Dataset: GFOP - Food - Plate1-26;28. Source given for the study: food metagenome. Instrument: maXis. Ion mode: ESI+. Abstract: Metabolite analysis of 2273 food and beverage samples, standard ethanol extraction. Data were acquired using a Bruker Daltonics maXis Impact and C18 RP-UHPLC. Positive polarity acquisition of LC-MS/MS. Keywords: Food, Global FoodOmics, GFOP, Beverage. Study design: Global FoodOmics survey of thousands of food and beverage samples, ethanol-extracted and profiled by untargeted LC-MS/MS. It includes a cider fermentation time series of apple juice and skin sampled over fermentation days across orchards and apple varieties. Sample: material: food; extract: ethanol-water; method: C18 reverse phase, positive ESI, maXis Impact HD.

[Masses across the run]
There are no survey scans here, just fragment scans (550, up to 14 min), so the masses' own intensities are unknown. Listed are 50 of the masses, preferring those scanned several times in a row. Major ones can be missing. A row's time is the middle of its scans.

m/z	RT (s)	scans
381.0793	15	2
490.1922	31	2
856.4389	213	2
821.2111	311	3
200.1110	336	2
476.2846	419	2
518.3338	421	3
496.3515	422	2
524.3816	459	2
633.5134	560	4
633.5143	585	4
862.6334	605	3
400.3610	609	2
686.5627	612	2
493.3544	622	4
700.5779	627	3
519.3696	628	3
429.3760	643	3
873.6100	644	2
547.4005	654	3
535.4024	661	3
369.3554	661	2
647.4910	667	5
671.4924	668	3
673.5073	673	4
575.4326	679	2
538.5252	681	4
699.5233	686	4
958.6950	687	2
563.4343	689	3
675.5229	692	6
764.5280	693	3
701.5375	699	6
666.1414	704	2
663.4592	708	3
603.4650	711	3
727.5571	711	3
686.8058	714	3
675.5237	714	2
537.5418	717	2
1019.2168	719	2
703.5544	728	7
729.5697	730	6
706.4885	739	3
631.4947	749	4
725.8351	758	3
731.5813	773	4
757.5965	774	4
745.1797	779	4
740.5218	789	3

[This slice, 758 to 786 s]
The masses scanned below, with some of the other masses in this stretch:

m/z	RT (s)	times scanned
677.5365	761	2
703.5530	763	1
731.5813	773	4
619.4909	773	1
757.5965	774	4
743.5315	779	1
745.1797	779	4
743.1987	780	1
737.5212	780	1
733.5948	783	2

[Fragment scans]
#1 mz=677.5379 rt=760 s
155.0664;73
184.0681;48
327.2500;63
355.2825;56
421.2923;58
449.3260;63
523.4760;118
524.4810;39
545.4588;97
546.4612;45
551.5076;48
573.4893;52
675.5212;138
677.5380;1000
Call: Tentative composition C39H74NaO7+. (p = 0.80).
Peak formulas, by exact mass: 677.5380 = precursor; 551.5076 = C35H67O4+ (C4H7NaO3 lost); 523.4760 = C33H63O4+ (C6H11NaO3 lost); 449.3260 = C25H46NaO5+; 421.2923 = C23H42NaO5+; 155.0664 = C6H12NaO3+

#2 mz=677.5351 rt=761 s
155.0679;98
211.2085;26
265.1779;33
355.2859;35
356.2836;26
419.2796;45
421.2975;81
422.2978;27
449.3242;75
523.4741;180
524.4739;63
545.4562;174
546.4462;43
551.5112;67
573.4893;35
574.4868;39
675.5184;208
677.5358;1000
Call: Tentative composition C39H74NaO7+. (p = 0.80).
Peak formulas, by exact mass: 677.5358 = precursor; 551.5112 = C37H68NaO+ (C2H6O6 lost); 545.4562 = C33H62NaO4+ (C6H12O3 lost); 523.4741 = C33H63O4+ (C6H11NaO3 lost); 449.3242 = C25H46NaO5+; 419.2796 = C23H40NaO5+; 355.2859 = C21H39O4+; 155.0679 = C6H12NaO3+

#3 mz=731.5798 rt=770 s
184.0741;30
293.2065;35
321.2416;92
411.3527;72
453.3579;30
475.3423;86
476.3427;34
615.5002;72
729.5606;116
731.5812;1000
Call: Tentative composition C43H80NaO7+. (p = 0.66).
Peak formulas, by exact mass: 731.5812 = precursor; 615.5002 = C37H68NaO5+ (C6H12O2 lost); 475.3423 = C27H48NaO5+; 293.2065 = C16H30NaO3+

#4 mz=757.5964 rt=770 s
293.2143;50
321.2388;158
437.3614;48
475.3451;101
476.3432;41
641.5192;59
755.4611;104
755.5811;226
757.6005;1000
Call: The ion is C45H82NaO7+. A better scan would help confirm this.

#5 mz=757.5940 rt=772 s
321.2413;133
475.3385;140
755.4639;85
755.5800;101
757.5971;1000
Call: Tentative composition C45H82NaO7+.

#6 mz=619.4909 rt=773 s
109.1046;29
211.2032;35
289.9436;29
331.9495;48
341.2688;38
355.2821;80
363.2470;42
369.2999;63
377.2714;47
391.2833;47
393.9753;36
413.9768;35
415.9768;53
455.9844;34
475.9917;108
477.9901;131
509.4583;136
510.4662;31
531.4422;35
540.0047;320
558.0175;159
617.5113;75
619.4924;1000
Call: The ion is C36H68NaO6+.

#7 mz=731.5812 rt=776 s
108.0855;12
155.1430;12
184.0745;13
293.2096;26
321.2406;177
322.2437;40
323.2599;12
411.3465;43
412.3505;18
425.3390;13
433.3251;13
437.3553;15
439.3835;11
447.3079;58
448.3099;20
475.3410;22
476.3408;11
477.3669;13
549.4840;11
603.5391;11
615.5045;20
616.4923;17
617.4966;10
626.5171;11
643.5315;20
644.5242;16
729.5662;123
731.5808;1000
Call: Tentative composition C43H80NaO7+.
Peak formulas, by exact mass: 731.5808 = precursor; 603.5391 = C39H71O4+ (C4H9NaO3 lost); 475.3410 = C27H48NaO5+; 447.3079 = C25H44NaO5+; 433.3251 = C25H46NaO4+; 425.3390 = C27H46NaO2+; 323.2599 = C20H35O3+; 155.1430 = C10H19O+

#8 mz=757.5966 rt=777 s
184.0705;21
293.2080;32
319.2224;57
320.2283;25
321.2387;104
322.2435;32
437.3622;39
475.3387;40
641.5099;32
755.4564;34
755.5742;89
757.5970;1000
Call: Tentative composition C45H82NaO7+.
Peak formulas, by exact mass: 757.5970 = precursor; 641.5099 = C39H70NaO5+ (C6H12O2 lost); 321.2387 = C18H34NaO3+; 319.2224 = C18H32NaO3+

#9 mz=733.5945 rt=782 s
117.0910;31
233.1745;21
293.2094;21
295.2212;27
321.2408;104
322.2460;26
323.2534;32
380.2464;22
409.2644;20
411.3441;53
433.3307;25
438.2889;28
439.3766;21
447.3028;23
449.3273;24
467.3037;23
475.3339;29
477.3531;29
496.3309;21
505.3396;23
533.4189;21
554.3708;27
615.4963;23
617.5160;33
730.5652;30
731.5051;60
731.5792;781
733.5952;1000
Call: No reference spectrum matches. Formula candidates: C40H81N2O9+ 0.10.

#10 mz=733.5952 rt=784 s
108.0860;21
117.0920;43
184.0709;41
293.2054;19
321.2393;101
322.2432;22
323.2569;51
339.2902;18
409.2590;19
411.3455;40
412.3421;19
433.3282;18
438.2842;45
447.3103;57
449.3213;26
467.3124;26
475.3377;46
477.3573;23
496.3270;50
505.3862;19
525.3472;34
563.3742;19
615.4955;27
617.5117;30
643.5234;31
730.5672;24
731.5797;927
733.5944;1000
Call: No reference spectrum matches. Formula candidates: C40H81N2O9+ 0.13.

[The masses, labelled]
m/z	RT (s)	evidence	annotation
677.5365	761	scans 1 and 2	tentatively C39H74NaO7+
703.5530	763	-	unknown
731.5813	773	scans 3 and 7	tentatively C43H80NaO7+
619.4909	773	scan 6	probably C36H68NaO6+
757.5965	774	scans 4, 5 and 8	probably C45H82NaO7+
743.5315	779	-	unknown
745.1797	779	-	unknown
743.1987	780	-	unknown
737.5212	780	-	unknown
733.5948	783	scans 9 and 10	unknown